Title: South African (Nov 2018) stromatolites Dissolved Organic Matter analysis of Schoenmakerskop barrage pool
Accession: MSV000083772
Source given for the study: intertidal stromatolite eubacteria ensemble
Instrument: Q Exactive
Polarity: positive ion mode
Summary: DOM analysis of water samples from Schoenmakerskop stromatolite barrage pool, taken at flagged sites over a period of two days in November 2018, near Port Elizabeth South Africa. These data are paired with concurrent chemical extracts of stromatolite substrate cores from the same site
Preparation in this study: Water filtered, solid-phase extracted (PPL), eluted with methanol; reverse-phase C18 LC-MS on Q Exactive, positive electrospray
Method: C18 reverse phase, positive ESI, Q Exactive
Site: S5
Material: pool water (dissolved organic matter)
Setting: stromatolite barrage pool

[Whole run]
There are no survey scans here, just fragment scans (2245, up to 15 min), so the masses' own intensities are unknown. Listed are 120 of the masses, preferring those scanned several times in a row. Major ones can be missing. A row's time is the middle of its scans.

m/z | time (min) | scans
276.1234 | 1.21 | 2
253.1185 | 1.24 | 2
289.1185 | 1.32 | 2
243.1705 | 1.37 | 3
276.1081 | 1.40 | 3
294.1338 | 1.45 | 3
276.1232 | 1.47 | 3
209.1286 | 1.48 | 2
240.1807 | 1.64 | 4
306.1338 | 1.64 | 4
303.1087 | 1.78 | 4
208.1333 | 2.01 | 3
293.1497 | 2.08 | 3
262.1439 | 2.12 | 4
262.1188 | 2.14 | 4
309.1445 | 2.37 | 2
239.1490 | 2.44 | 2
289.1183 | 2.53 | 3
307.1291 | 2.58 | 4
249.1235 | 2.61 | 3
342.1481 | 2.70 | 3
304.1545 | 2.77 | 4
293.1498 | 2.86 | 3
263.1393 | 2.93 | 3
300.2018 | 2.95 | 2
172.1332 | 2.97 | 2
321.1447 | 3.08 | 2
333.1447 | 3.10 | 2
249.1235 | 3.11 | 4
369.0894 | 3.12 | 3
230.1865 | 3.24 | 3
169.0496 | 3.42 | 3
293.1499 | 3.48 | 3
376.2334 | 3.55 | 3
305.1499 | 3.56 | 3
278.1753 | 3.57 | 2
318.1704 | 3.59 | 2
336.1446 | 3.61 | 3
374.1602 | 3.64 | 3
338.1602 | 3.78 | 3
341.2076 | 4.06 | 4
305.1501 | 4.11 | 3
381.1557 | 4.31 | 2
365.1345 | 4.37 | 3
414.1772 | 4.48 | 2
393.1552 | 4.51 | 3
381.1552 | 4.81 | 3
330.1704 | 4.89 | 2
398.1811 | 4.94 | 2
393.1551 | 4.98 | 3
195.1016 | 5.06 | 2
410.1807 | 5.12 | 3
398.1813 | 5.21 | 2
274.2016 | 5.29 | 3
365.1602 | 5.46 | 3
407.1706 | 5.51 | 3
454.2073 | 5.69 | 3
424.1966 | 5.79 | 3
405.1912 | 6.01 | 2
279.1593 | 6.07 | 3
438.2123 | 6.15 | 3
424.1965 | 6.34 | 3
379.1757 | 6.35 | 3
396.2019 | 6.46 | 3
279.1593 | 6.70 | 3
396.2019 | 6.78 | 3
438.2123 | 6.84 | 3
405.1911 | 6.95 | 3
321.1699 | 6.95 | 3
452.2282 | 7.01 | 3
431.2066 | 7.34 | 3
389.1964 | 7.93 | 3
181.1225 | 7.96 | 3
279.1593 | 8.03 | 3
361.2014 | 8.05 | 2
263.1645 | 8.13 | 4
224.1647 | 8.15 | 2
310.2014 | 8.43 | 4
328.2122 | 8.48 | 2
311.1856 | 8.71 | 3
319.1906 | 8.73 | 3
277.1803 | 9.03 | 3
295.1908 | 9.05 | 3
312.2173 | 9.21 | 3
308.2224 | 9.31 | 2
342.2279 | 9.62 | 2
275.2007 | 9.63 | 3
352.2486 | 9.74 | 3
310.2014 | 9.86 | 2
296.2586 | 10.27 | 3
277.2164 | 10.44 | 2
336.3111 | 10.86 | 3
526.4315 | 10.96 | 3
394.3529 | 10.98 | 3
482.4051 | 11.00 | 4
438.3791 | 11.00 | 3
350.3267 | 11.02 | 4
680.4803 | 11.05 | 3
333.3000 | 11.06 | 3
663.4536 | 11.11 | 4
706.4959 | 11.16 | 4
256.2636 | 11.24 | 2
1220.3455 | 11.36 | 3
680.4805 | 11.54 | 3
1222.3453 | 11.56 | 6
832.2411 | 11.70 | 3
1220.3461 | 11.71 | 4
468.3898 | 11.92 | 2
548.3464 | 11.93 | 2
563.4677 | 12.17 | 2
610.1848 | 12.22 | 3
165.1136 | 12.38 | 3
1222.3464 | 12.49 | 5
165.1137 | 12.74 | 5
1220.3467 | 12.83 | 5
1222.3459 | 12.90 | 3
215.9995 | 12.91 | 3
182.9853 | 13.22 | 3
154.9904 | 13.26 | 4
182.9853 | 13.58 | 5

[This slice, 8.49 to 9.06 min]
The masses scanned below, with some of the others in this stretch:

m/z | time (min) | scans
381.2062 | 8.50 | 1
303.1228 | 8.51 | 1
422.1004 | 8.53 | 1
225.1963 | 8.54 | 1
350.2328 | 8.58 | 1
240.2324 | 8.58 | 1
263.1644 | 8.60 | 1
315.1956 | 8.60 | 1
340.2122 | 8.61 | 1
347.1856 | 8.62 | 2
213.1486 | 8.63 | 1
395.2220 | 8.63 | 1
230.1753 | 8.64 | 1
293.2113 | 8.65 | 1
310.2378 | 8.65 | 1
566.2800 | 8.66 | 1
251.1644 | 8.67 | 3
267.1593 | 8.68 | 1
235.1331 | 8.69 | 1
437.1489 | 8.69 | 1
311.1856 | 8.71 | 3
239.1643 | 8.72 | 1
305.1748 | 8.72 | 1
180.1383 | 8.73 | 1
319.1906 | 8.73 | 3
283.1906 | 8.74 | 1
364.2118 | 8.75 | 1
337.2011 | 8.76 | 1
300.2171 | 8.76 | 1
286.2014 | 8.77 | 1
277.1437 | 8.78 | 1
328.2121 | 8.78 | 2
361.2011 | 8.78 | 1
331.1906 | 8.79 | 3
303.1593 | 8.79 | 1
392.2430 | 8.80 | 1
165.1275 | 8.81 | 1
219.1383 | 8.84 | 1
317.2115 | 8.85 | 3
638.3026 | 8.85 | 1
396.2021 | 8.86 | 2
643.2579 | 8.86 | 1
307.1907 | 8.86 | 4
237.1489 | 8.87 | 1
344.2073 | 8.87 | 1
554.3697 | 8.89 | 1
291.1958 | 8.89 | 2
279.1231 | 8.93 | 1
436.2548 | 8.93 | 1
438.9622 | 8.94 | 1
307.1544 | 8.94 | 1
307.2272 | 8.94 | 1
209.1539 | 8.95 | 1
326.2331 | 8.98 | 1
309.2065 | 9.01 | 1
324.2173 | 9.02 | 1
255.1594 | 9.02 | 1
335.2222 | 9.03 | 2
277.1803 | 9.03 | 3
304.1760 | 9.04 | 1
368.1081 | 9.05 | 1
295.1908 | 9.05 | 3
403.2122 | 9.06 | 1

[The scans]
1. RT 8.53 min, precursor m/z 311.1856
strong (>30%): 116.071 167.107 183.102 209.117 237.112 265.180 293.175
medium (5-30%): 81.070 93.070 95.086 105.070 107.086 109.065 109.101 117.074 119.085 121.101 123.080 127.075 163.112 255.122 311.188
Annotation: C17H27O5+; most likely C17H26O5 as [M+H]+. No structure assigned.
Fragment ions: 81.070: C6H9+; 93.070: C7H9+; 95.086: C7H11+; 105.070: C8H9+; 107.086: C8H11+; 109.065: C7H9O+; 109.101: C8H13+; 119.085: C9H11+ (loss of C8H16O5); 127.075: C7H11O2+ (loss of C10H16O3); 163.112: C11H15O+ (loss of C6H12O4); 167.107: C10H15O2+ (loss of C7H12O3); 183.102: C10H15O3+ (loss of C7H12O2); 209.117: C12H17O3+ (loss of C5H10O2); 237.112: C13H17O4+ (loss of C4H10O); 255.122: C13H19O5+ (loss of C4H8); 265.180: C16H25O3+ (loss of CH2O2); 293.175: C17H25O4+ (loss of H2O); 311.188: C17H27O5+ precursor

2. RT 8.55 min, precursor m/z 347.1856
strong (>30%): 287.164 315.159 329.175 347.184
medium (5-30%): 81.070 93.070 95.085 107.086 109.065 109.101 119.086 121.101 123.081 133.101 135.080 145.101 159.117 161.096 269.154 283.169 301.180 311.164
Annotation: Ion formula C20H27O5+; adduct and structure open.
Fragment ions: 81.070: C6H9+; 93.070: C7H9+; 95.085: C7H11+; 107.086: C8H11+; 109.065: C7H9O+; 109.101: C8H13+; 119.086: C9H11+; 145.101: C11H13+; 159.117: C12H15+ (loss of C8H12O5); 161.096: C11H13O+ (loss of C9H14O4); 269.154: C18H21O2+ (loss of C2H6O3); 283.169: C19H23O2+ (loss of CH2O2 + H2O); 287.164: C18H23O3+ (loss of C2H4O2); 301.180: C19H25O3+ (loss of CH2O2); 311.164: C20H23O3+ (loss of 2 H2O); 315.159: C19H23O4+ (loss of CH4O); 329.175: C20H25O4+ (loss of H2O); 347.184: C20H27O5+ precursor

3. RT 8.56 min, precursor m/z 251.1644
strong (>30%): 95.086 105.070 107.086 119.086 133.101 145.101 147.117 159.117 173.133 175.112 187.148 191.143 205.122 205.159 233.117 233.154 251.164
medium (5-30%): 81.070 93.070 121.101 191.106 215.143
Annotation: C15H23O3+; most likely C15H22O3 as [M+H]+. No structure assigned.
Fragment ions: 81.070: C6H9+ (loss of C9H14O3); 93.070: C7H9+ (loss of C8H14O3); 95.086: C7H11+ (loss of C8H12O3); 105.070: C8H9+ (loss of C7H14O3); 107.086: C8H11+ (loss of C7H12O3); 119.086: C9H11+ (loss of C6H12O3); 145.101: C11H13+ (loss of C4H10O3); 147.117: C11H15+ (loss of C4H8O3); 159.117: C12H15+ (loss of C3H8O3); 173.133: C13H17+ (loss of C2H6O3); 175.112: C12H15O+ (loss of C3H8O2); 187.148: C14H19+ (loss of CH2O2 + H2O); 191.106: C12H15O2+ (loss of C3H8O); 191.143: C13H19O+ (loss of C2H4O2); 205.122: C13H17O2+ (loss of C2H6O); 205.159: C14H21O+ (loss of CH2O2); 215.143: C15H19O+ (loss of 2 H2O); 233.154: C15H21O2+ (loss of H2O); 251.164: C15H23O3+ precursor

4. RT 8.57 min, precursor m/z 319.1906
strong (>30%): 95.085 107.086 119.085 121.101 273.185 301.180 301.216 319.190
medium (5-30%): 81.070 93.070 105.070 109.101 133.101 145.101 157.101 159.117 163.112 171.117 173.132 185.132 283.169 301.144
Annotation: Ion formula C19H27O4+; adduct and structure open.
Fragment ions: 81.070: C6H9+; 93.070: C7H9+; 95.085: C7H11+; 105.070: C8H9+; 107.086: C8H11+; 109.101: C8H13+; 119.085: C9H11+; 145.101: C11H13+ (loss of C8H14O4); 157.101: C12H13+ (loss of C7H14O4); 159.117: C12H15+ (loss of C7H12O4); 163.112: C11H15O+ (loss of C8H12O3); 171.117: C13H15+ (loss of C6H12O4); 173.132: C13H17+ (loss of C6H10O4); 185.132: C14H17+ (loss of C5H10O4); 273.185: C18H25O2+ (loss of CH2O2); 283.169: C19H23O2+ (loss of 2 H2O); 301.180: C19H25O3+ (loss of H2O); 319.190: C19H27O4+ precursor

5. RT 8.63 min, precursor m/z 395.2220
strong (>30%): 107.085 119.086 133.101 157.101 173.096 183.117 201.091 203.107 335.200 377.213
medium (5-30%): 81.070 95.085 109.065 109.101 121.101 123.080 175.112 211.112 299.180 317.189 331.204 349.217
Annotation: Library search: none. Ranked ion formulas (unconfirmed): C25H31O4+, score 0.90; C17H35N2O6S+, score 0.10. Under C25H31O4+: peaks explained: 335.200 C23H27O2+, 317.189 C23H25O+, 299.180 C23H23+, 211.112 C15H15O+, 203.107 C13H15O2+, 201.091 C13H13O2+, 183.117 C14H15+, 175.112 C12H15O+, 173.096 C12H13O+, 157.101 C12H13+, 119.086 C9H11+, 109.101 C8H13+, 109.065 C7H9O+, 107.085 C8H11+, 95.085 C7H11+, 81.070 C6H9+. Precursor loses C2H4O2 to 335.200.

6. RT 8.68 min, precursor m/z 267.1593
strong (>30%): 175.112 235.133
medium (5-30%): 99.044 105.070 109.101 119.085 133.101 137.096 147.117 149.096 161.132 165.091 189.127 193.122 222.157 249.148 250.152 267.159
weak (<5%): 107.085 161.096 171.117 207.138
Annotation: C15H23O4+; most likely C15H22O4 as [M+H]+. No structure assigned.
Fragment ions: 99.044: C5H7O2+ (loss of C10H16O2); 105.070: C8H9+ (loss of C7H14O4); 107.085: C8H11+ (loss of C7H12O4); 109.101: C8H13+ (loss of C7H10O4); 119.085: C9H11+ (loss of C6H12O4); 137.096: C9H13O+ (loss of C6H10O3); 147.117: C11H15+ (loss of C4H8O4); 149.096: C10H13O+ (loss of C5H10O3); 161.096: C11H13O+ (loss of C4H10O3); 161.132: C12H17+ (loss of C3H6O4); 165.091: C10H13O2+ (loss of C5H10O2); 171.117: C13H15+; 175.112: C12H15O+ (loss of C3H8O3); 189.127: C13H17O+ (loss of C2H6O3); 193.122: C12H17O2+ (loss of C3H6O2); 207.138: C13H19O2+ (loss of C2H4O2); 235.133: C14H19O3+ (loss of CH4O); 249.148: C15H21O3+ (loss of H2O); 267.159: C15H23O4+ precursor

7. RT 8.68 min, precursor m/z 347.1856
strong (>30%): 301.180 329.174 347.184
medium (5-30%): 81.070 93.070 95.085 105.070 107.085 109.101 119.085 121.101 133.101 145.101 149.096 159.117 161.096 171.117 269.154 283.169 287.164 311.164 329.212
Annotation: Ion formula C20H27O5+; adduct and structure open.
Fragment ions: 81.070: C6H9+; 93.070: C7H9+; 95.085: C7H11+; 105.070: C8H9+; 107.085: C8H11+; 109.101: C8H13+; 119.085: C9H11+; 145.101: C11H13+; 149.096: C10H13O+ (loss of C10H14O4); 159.117: C12H15+ (loss of C8H12O5); 161.096: C11H13O+ (loss of C9H14O4); 171.117: C13H15+ (loss of C7H12O5); 269.154: C18H21O2+ (loss of C2H6O3); 283.169: C19H23O2+ (loss of CH2O2 + H2O); 287.164: C18H23O3+ (loss of C2H4O2); 301.180: C19H25O3+ (loss of CH2O2); 311.164: C20H23O3+ (loss of 2 H2O); 329.174: C20H25O4+ (loss of H2O); 347.184: C20H27O5+ precursor

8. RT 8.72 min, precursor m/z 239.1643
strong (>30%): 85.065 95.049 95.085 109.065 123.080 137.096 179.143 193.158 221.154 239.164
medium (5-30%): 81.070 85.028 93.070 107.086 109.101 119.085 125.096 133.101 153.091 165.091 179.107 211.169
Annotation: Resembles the [M+H-H2O]+ spectrum of 2-(6-hydroxy-6-methyloctyl)-2H-furan-5-one (CCC(C)(O)CCCCCC1C=CC(=O)O1, m/z 209.1536); the precursor differs by +CH2O. That gives C14H23O3+. The link is tentative.
Fragment ions: 81.070: C6H9+ (loss of C8H14O3); 85.028: C4H5O2+ (loss of C10H18O); 85.065: C5H9O+ (loss of C9H14O2); 93.070: C7H9+ (loss of C7H14O3); 95.049: C6H7O+ (loss of C8H16O2); 95.085: C7H11+ (loss of C7H12O3); 107.086: C8H11+ (loss of C6H12O3); 109.065: C7H9O+ (loss of C7H14O2); 109.101: C8H13+ (loss of C6H10O3); 119.085: C9H11+ (loss of C5H12O3); 125.096: C8H13O+ (loss of C6H10O2); 137.096: C9H13O+ (loss of C5H10O2); 153.091: C9H13O2+ (loss of C5H10O); 165.091: C10H13O2+ (loss of C4H10O); 179.107: C11H15O2+ (loss of C3H8O); 179.143: C12H19O+ (loss of C2H4O2); 193.158: C13H21O+ (loss of CH2O2); 221.154: C14H21O2+ (loss of H2O); 239.164: C14H23O3+ precursor

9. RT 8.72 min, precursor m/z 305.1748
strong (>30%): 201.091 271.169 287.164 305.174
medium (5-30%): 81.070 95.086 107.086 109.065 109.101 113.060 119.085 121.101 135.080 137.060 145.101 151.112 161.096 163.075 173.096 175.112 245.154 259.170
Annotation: Ion formula C18H25O4+; adduct and structure open.
Fragment ions: 81.070: C6H9+; 95.086: C7H11+; 107.086: C8H11+ (loss of C10H14O4); 109.065: C7H9O+ (loss of C11H16O3); 109.101: C8H13+ (loss of C10H12O4); 113.060: C6H9O2+ (loss of C12H16O2); 119.085: C9H11+ (loss of C9H14O4); 137.060: C8H9O2+ (loss of C10H16O2); 145.101: C11H13+ (loss of C7H12O4); 151.112: C10H15O+ (loss of C8H10O3); 161.096: C11H13O+ (loss of C7H12O3); 163.075: C10H11O2+ (loss of C8H14O2); 173.096: C12H13O+ (loss of C6H12O3); 175.112: C12H15O+ (loss of C6H10O3); 201.091: C13H13O2+ (loss of C5H12O2); 245.154: C16H21O2+ (loss of C2H4O2); 259.170: C17H23O2+ (loss of CH2O2); 287.164: C18H23O3+ (loss of H2O); 305.174: C18H25O4+ precursor

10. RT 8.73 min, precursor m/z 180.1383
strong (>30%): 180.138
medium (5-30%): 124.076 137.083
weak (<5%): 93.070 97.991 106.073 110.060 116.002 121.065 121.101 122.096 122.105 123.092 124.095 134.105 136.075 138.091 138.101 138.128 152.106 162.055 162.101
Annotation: Ion formula C11H18NO+; adduct and structure open.
Fragment ions: 93.070: C7H9+ (loss of C4H9NO); 110.060: C6H8NO+ (loss of C5H10); 121.065: C8H9O+ (loss of C3H9N); 122.096: C8H12N+ (loss of C3H6O); 124.076: C7H10NO+ (loss of C4H8); 136.075: C8H10NO+ (loss of C3H8); 137.083: C8H11NO+•; 138.091: C8H12NO+ (loss of C3H6); 138.128: C9H16N+ (loss of C2H2O); 152.106: C9H14NO+ (loss of C2H4); 180.138: C11H18NO+ precursor

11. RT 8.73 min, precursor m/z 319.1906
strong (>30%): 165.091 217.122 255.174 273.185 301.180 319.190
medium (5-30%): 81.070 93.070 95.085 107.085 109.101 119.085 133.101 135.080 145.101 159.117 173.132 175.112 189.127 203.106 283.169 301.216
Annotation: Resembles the [M+H]+ spectrum of parthenolide (C=C1C(=O)OC2C1CCC(C)=CCCC1(C)OC21, m/z 249.1485); the precursor differs by +C4H6O. That gives C19H26O4 ([M+H]+). The scaffold is a hypothesis.
Fragment ions: 81.070: C6H9+; 93.070: C7H9+; 95.085: C7H11+; 107.085: C8H11+; 109.101: C8H13+; 119.085: C9H11+; 145.101: C11H13+ (loss of C8H14O4); 159.117: C12H15+ (loss of C7H12O4); 175.112: C12H15O+ (loss of C7H12O3); 189.127: C13H17O+ (loss of C6H10O3); 203.106: C13H15O2+ (loss of C6H12O2); 217.122: C14H17O2+ (loss of C5H10O2); 255.174: C18H23O+ (loss of CH2O2 + H2O); 273.185: C18H25O2+ (loss of CH2O2); 283.169: C19H23O2+ (loss of 2 H2O); 301.180: C19H25O3+ (loss of H2O); 319.190: C19H27O4+ precursor

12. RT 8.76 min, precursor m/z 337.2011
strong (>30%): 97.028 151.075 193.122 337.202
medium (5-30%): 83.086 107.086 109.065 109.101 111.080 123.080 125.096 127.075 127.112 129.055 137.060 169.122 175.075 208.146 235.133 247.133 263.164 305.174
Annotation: Ion formula C19H29O5+; adduct and structure open.
Fragment ions: 83.086: C6H11+; 97.028: C5H5O2+; 107.086: C8H11+; 109.065: C7H9O+; 109.101: C8H13+; 111.080: C7H11O+; 125.096: C8H13O+; 127.075: C7H11O2+; 127.112: C8H15O+; 129.055: C6H9O3+; 137.060: C8H9O2+; 151.075: C9H11O2+ (loss of C10H18O3); 169.122: C10H17O2+ (loss of C9H12O3); 175.075: C11H11O2+ (loss of C8H18O3); 193.122: C12H17O2+ (loss of C7H12O3); 208.146: C13H20O2+•; 235.133: C14H19O3+ (loss of C5H10O2); 247.133: C15H19O3+ (loss of C4H10O2); 263.164: C16H23O3+ (loss of C3H6O2); 305.174: C18H25O4+ (loss of CH4O); 337.202: C19H29O5+ precursor

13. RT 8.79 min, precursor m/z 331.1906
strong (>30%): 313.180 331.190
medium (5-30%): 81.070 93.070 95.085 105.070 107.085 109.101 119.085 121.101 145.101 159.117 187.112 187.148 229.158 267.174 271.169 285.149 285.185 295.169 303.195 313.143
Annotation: Ion formula C20H27O4+; adduct and structure open.
Fragment ions: 81.070: C6H9+; 93.070: C7H9+; 95.085: C7H11+; 105.070: C8H9+; 107.085: C8H11+; 109.101: C8H13+; 119.085: C9H11+; 145.101: C11H13+ (loss of C9H14O4); 159.117: C12H15+ (loss of C8H12O4); 187.112: C13H15O+ (loss of C7H12O3); 187.148: C14H19+ (loss of C6H8O4); 229.158: C16H21O+ (loss of C4H6O3); 267.174: C19H23O+ (loss of CH2O2 + H2O); 271.169: C18H23O2+ (loss of C2H4O2); 285.149: C18H21O3+ (loss of C2H6O); 285.185: C19H25O2+ (loss of CH2O2); 295.169: C20H23O2+ (loss of 2 H2O); 303.195: C19H27O3+ (loss of CO); 313.180: C20H25O3+ (loss of H2O); 331.190: C20H27O4+ precursor

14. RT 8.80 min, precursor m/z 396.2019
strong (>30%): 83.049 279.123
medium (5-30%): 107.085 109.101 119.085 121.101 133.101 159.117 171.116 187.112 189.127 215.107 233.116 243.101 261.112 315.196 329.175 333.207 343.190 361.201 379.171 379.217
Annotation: C20H30NO7+; most likely C20H26O7 as [M+NH4]+. No structure assigned.
Fragment ions: 83.049: C5H7O+; 107.085: C8H11+; 109.101: C8H13+; 119.085: C9H11+; 159.117: C12H15+; 171.116: C13H15+; 187.112: C13H15O+; 189.127: C13H17O+; 215.107: C14H15O2+ (loss of C6H15NO5); 261.112: C15H17O4+ (loss of C5H13NO3); 279.123: C15H19O5+ (loss of C5H11NO2)

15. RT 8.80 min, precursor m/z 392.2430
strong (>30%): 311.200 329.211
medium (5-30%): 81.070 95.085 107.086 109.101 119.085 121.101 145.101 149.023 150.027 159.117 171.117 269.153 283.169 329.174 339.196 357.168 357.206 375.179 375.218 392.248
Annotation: C22H34NO5+; most likely C22H30O5 as [M+NH4]+. No structure assigned.
Fragment ions: 81.070: C6H9+; 95.085: C7H11+; 107.086: C8H11+; 109.101: C8H13+; 119.085: C9H11+; 145.101: C11H13+; 149.023: C8H5O3+; 159.117: C12H15+; 171.117: C13H15+; 283.169: C19H23O2+; 311.200: C21H27O2+; 329.174: C20H25O4+; 329.211: C21H29O3+ (loss of CH5NO2); 339.196: C22H27O3+ (loss of 2 H2O + NH3); 357.206: C22H29O4+ (loss of H2O + NH3); 375.218: C22H31O5+ (loss of NH3)

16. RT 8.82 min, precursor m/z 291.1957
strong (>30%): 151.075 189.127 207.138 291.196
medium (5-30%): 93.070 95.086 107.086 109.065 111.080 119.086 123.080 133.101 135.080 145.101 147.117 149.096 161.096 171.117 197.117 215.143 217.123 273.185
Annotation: Ion formula C18H27O3+; adduct and structure open.
Fragment ions: 93.070: C7H9+ (loss of C11H18O3); 95.086: C7H11+ (loss of C11H16O3); 107.086: C8H11+ (loss of C10H16O3); 109.065: C7H9O+ (loss of C11H18O2); 111.080: C7H11O+ (loss of C11H16O2); 119.086: C9H11+ (loss of C9H16O3); 145.101: C11H13+ (loss of C7H14O3); 147.117: C11H15+ (loss of C7H12O3); 149.096: C10H13O+ (loss of C8H14O2); 151.075: C9H11O2+ (loss of C9H16O); 161.096: C11H13O+ (loss of C7H14O2); 171.117: C13H15+ (loss of C5H12O3); 189.127: C13H17O+ (loss of C5H10O2); 197.117: C11H17O3+ (loss of C7H10); 207.138: C13H19O2+ (loss of C5H8O); 215.143: C15H19O+ (loss of C3H8O2); 217.123: C14H17O2+ (loss of C4H10O); 273.185: C18H25O2+ (loss of H2O); 291.196: C18H27O3+ precursor

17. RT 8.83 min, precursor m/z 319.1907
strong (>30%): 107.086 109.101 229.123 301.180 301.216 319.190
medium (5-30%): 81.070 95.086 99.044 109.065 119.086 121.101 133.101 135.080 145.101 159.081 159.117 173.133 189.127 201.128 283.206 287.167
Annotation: Ion formula C19H27O4+; adduct and structure open.
Fragment ions: 81.070: C6H9+; 95.086: C7H11+; 99.044: C5H7O2+; 107.086: C8H11+; 109.065: C7H9O+; 109.101: C8H13+; 119.086: C9H11+; 145.101: C11H13+ (loss of C8H14O4); 159.081: C11H11O+ (loss of C8H16O3); 159.117: C12H15+ (loss of C7H12O4); 173.133: C13H17+ (loss of C6H10O4); 189.127: C13H17O+ (loss of C6H10O3); 201.128: C14H17O+ (loss of C5H10O3); 229.123: C15H17O2+ (loss of C4H10O2); 301.180: C19H25O3+ (loss of H2O); 319.190: C19H27O4+ precursor

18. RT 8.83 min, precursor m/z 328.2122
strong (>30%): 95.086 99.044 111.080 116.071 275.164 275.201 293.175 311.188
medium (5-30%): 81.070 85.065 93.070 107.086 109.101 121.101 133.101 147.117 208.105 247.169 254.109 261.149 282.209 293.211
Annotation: This mass peaks at the same time as that of scan 1, and the two masses fit one molecule, C17H26O5, as [M+H]+ there and [M+NH4]+ here. The ion is then C17H30NO5+.
Fragment ions: 81.070: C6H9+; 85.065: C5H9O+; 93.070: C7H9+; 95.086: C7H11+; 99.044: C5H7O2+; 107.086: C8H11+; 109.101: C8H13+; 111.080: C7H11O+; 116.071: C5H10NO2+; 147.117: C11H15+ (loss of C6H15NO5); 247.169: C16H23O2+; 261.149: C16H21O3+; 275.164: C17H23O3+ (loss of 2 H2O + NH3); 293.175: C17H25O4+ (loss of H2O + NH3)

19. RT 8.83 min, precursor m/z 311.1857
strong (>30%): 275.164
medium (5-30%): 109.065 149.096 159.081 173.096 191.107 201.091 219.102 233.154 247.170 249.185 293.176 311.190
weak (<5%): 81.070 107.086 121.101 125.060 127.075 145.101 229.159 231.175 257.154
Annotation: Ion formula C17H27O5+; adduct and structure open.
Fragment ions: 81.070: C6H9+; 107.086: C8H11+; 109.065: C7H9O+; 145.101: C11H13+ (loss of C6H14O5); 149.096: C10H13O+ (loss of C7H14O4); 159.081: C11H11O+; 191.107: C12H15O2+ (loss of C5H12O3); 233.154: C15H21O2+ (loss of C2H6O3); 247.170: C16H23O2+ (loss of CH2O2 + H2O); 249.185: C16H25O2+ (loss of CH2O3); 257.154: C17H21O2+ (loss of 3 H2O); 275.164: C17H23O3+ (loss of 2 H2O)

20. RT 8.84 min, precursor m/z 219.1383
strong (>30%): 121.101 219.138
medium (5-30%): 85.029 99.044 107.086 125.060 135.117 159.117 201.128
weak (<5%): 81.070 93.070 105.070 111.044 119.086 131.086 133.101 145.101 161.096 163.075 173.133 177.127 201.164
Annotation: Ion formula C14H19O2+; adduct and structure open.
Fragment ions: 81.070: C6H9+ (loss of C8H10O2); 85.029: C4H5O2+ (loss of C10H14); 93.070: C7H9+ (loss of C7H10O2); 99.044: C5H7O2+ (loss of C9H12); 105.070: C8H9+ (loss of C6H10O2); 107.086: C8H11+ (loss of C6H8O2); 111.044: C6H7O2+ (loss of C8H12); 119.086: C9H11+ (loss of C5H8O2); 125.060: C7H9O2+ (loss of C7H10); 131.086: C10H11+ (loss of C4H8O2); 135.117: C10H15+ (loss of C4H4O2); 145.101: C11H13+ (loss of C3H6O2); 159.117: C12H15+ (loss of C2H4O2); 161.096: C11H13O+ (loss of C3H6O); 163.075: C10H11O2+ (loss of C4H8); 173.133: C13H17+ (loss of CH2O2); 177.127: C12H17O+ (loss of C2H2O); 201.128: C14H17O+ (loss of H2O); 219.138: C14H19O2+ precursor

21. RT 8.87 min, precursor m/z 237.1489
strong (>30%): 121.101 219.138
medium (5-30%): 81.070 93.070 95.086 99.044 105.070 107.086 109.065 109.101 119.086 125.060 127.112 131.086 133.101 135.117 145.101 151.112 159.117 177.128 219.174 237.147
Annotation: C14H21O3+; most likely C14H20O3 as [M+H]+. No structure assigned.
Fragment ions: 81.070: C6H9+ (loss of C8H12O3); 93.070: C7H9+ (loss of C7H12O3); 95.086: C7H11+ (loss of C7H10O3); 99.044: C5H7O2+ (loss of C9H14O); 105.070: C8H9+ (loss of C6H12O3); 107.086: C8H11+ (loss of C6H10O3); 109.065: C7H9O+ (loss of C7H12O2); 109.101: C8H13+ (loss of C6H8O3); 119.086: C9H11+ (loss of C5H10O3); 125.060: C7H9O2+ (loss of C7H12O); 127.112: C8H15O+ (loss of C6H6O2); 131.086: C10H11+ (loss of C4H10O3); 135.117: C10H15+ (loss of C4H6O3); 145.101: C11H13+ (loss of C3H8O3); 151.112: C10H15O+ (loss of C4H6O2); 159.117: C12H15+ (loss of C2H6O3); 177.128: C12H17O+ (loss of C2H4O2); 219.138: C14H19O2+ (loss of H2O); 237.147: C14H21O3+ precursor

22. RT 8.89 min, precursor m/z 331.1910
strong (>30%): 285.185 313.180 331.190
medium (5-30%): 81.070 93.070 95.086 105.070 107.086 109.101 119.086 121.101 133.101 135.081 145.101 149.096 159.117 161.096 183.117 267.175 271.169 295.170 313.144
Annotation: Level 3: related to the [M+H]+ ion of 3,8,12,16-tetramethyl-7,18-dioxatricyclo[13.3.0.06,8]octadeca-2,11,15-trien-17-one, CC1=CCCC2(C)OC2CCC(C)=CC2OC(=O)C(C)=C2CC1, with +O -H2 (+13.9793 Da). Likely C20H26O4, observed as [M+H]+. Treat the relationship as a lead only.
Fragment ions: 81.070: C6H9+; 93.070: C7H9+; 95.086: C7H11+; 105.070: C8H9+; 107.086: C8H11+; 109.101: C8H13+; 119.086: C9H11+; 145.101: C11H13+ (loss of C9H14O4); 149.096: C10H13O+ (loss of C10H14O3); 159.117: C12H15+ (loss of C8H12O4); 161.096: C11H13O+ (loss of C9H14O3); 183.117: C14H15+ (loss of C6H12O4); 267.175: C19H23O+ (loss of CH2O2 + H2O); 271.169: C18H23O2+ (loss of C2H4O2); 285.185: C19H25O2+ (loss of CH2O2); 295.170: C20H23O2+ (loss of 2 H2O); 313.180: C20H25O3+ (loss of H2O); 331.190: C20H27O4+ precursor

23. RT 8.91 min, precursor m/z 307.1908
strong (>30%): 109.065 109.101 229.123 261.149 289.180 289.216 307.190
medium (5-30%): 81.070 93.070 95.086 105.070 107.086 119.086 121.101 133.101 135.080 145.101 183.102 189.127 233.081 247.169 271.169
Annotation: Ion formula C18H27O4+; adduct and structure open.
Fragment ions: 81.070: C6H9+; 93.070: C7H9+; 95.086: C7H11+; 105.070: C8H9+; 107.086: C8H11+; 109.065: C7H9O+ (loss of C11H18O3); 109.101: C8H13+ (loss of C10H14O4); 119.086: C9H11+ (loss of C9H16O4); 145.101: C11H13+ (loss of C7H14O4); 183.102: C10H15O3+ (loss of C8H12O); 189.127: C13H17O+ (loss of C5H10O3); 229.123: C15H17O2+; 247.169: C16H23O2+ (loss of C2H4O2); 261.149: C16H21O3+ (loss of C2H6O); 271.169: C18H23O2+ (loss of 2 H2O); 289.180: C18H25O3+ (loss of H2O); 307.190: C18H27O4+ precursor

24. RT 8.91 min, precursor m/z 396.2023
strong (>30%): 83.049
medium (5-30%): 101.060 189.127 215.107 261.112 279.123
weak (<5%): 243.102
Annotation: Ion formula C20H30NO7+; adduct and structure open.
Fragment ions: 83.049: C5H7O+; 101.060: C5H9O2+; 189.127: C13H17O+; 215.107: C14H15O2+ (loss of C6H15NO5); 261.112: C15H17O4+ (loss of C5H13NO3); 279.123: C15H19O5+ (loss of C5H11NO2)

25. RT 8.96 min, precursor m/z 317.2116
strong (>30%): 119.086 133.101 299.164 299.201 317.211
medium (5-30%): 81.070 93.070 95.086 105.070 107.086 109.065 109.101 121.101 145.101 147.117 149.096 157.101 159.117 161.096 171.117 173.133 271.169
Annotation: Ion formula C20H29O3+; adduct and structure open.
Fragment ions: 81.070: C6H9+; 93.070: C7H9+; 95.086: C7H11+; 105.070: C8H9+; 107.086: C8H11+; 109.065: C7H9O+; 109.101: C8H13+; 119.086: C9H11+ (loss of C11H18O3); 145.101: C11H13+ (loss of C9H16O3); 147.117: C11H15+ (loss of C9H14O3); 149.096: C10H13O+ (loss of C10H16O2); 157.101: C12H13+ (loss of C8H16O3); 159.117: C12H15+ (loss of C8H14O3); 161.096: C11H13O+ (loss of C9H16O2); 171.117: C13H15+ (loss of C7H14O3); 173.133: C13H17+ (loss of C7H12O3); 271.169: C18H23O2+ (loss of C2H6O); 299.201: C20H27O2+ (loss of H2O); 317.211: C20H29O3+ precursor

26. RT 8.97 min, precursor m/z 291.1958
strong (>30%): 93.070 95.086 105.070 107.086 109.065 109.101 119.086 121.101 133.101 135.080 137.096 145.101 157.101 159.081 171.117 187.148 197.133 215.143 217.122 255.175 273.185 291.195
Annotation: Ion formula C18H27O3+; adduct and structure open.
Fragment ions: 93.070: C7H9+ (loss of C11H18O3); 95.086: C7H11+ (loss of C11H16O3); 105.070: C8H9+ (loss of C10H18O3); 107.086: C8H11+ (loss of C10H16O3); 109.065: C7H9O+ (loss of C11H18O2); 109.101: C8H13+ (loss of C10H14O3); 119.086: C9H11+ (loss of C9H16O3); 137.096: C9H13O+ (loss of C9H14O2); 145.101: C11H13+ (loss of C7H14O3); 157.101: C12H13+ (loss of C6H14O3); 159.081: C11H11O+ (loss of C7H16O2); 171.117: C13H15+ (loss of C5H12O3); 187.148: C14H19+ (loss of C4H8O3); 197.133: C15H17+; 215.143: C15H19O+ (loss of C3H8O2); 217.122: C14H17O2+ (loss of C4H10O); 255.175: C18H23O+ (loss of 2 H2O); 273.185: C18H25O2+ (loss of H2O); 291.195: C18H27O3+ precursor

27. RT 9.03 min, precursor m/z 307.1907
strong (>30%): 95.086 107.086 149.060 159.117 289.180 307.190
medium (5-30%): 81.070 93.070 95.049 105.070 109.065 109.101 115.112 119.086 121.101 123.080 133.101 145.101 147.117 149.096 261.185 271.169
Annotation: Ion formula C18H27O4+; adduct and structure open.
Fragment ions: 81.070: C6H9+; 93.070: C7H9+; 95.049: C6H7O+; 95.086: C7H11+; 105.070: C8H9+; 107.086: C8H11+; 109.065: C7H9O+ (loss of C11H18O3); 109.101: C8H13+ (loss of C10H14O4); 115.112: C7H15O+ (loss of C11H12O3); 119.086: C9H11+ (loss of C9H16O4); 145.101: C11H13+ (loss of C7H14O4); 147.117: C11H15+ (loss of C7H12O4); 149.060: C9H9O2+ (loss of C9H18O2); 149.096: C10H13O+ (loss of C8H14O3); 159.117: C12H15+ (loss of C6H12O4); 261.185: C17H25O2+ (loss of CH2O2); 271.169: C18H23O2+ (loss of 2 H2O); 289.180: C18H25O3+ (loss of H2O); 307.190: C18H27O4+ precursor

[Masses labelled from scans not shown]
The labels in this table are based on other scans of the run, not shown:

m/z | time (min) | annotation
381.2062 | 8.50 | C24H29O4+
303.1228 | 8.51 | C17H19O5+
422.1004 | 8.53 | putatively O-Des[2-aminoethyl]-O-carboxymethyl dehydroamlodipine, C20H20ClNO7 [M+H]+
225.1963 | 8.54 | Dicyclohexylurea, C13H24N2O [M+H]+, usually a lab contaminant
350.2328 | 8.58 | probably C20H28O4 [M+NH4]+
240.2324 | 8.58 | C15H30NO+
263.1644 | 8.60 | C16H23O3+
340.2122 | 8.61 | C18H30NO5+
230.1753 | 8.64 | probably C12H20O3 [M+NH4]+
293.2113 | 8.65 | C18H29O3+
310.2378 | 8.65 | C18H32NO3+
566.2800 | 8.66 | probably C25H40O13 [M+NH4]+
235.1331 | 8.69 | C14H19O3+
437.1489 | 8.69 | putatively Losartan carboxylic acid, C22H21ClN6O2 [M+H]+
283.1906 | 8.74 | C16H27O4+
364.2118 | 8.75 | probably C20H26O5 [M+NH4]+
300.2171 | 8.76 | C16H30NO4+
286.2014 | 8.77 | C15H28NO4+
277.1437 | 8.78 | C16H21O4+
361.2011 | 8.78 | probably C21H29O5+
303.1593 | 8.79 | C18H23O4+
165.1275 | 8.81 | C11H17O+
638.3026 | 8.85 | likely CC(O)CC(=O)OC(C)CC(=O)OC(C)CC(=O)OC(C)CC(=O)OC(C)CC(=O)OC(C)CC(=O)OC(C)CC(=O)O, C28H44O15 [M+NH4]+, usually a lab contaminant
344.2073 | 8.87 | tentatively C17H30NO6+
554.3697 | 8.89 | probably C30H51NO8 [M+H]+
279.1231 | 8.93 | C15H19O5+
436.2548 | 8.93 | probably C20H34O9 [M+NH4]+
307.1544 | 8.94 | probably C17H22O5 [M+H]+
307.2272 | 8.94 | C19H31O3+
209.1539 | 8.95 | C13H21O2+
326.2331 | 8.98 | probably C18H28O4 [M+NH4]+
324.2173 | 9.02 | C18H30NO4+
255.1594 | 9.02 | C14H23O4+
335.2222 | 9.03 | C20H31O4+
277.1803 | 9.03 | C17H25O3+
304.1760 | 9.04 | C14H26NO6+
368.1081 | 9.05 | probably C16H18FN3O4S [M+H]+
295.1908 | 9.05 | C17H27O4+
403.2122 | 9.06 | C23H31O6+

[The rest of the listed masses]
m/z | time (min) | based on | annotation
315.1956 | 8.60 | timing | probably [M+H-H2O]+ of the molecule that gives 350.2328 (C20H28O4)
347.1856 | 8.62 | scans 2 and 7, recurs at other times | C20H27O5+ (perhaps background, or a peak's tail)
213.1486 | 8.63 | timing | probably [M+H]+ of the molecule that gives 230.1753 (C12H20O3)
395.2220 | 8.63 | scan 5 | unknown
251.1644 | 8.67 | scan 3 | probably C15H22O3 [M+H]+
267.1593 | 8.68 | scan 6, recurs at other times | probably C15H22O4 [M+H]+ (perhaps background, or a peak's tail)
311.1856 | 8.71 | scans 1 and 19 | probably C17H26O5 [M+H]+
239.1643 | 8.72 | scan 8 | C14H23O3+
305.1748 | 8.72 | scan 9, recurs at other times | C18H25O4+ (perhaps background, or a peak's tail)
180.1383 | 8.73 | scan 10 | C11H18NO+
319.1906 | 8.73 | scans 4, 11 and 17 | probably C19H26O4 [M+H]+
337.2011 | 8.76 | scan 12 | C19H29O5+
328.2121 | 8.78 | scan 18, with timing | probably [M+NH4]+ of the molecule that gives 311.1856 (C17H26O5)
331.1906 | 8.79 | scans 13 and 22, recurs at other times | probably C20H26O4 [M+H]+ (perhaps background, or a peak's tail)
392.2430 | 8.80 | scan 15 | probably C22H30O5 [M+NH4]+
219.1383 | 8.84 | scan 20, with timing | probably [M+H-H2O]+ of the molecule that gives 237.1489 (C14H20O3)
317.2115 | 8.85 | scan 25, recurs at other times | C20H29O3+ (perhaps background, or a peak's tail)
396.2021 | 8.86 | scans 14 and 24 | probably C20H26O7 [M+NH4]+
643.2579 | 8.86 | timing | probably [M+Na]+ of the molecule that gives 638.3026 (C28H44O15), usually a lab contaminant
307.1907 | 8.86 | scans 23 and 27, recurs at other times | C18H27O4+ (perhaps background, or a peak's tail)
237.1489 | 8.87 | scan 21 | probably C14H20O3 [M+H]+
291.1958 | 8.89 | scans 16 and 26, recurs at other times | C18H27O3+ (perhaps background, or a peak's tail)
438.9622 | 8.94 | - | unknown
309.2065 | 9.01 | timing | probably [M+H]+ of the molecule that gives 326.2331 (C18H28O4)

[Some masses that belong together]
- At 8.58 min, 2 masses probably come from one molecule, C20H28O4: 350.2328 [M+NH4]+ and 315.1956 [M+H-H2O]+.
- At 8.64 min, 2 masses probably come from one molecule, C12H20O3: 230.1753 [M+NH4]+ and 213.1486 [M+H]+.
- At 8.71 min, 2 masses probably come from one molecule, C17H26O5: 311.1856 [M+H]+ and 328.2121 [M+NH4]+.
- At 8.85 min, 2 masses probably come from one molecule, likely CC(O)CC(=O)OC(C)CC(=O)OC(C)CC(=O)OC(C)CC(=O)OC(C)CC(=O)OC(C)CC(=O)OC(C)CC(=O)O (C28H44O15), usually a lab contaminant: 638.3026 [M+NH4]+ and 643.2579 [M+Na]+.
- At 8.87 min, 2 masses probably come from one molecule, C14H20O3: 237.1489 [M+H]+ and 219.1383 [M+H-H2O]+.
- At 8.98 min, 2 masses probably come from one molecule, C18H28O4: 326.2331 [M+NH4]+ and 309.2065 [M+H]+.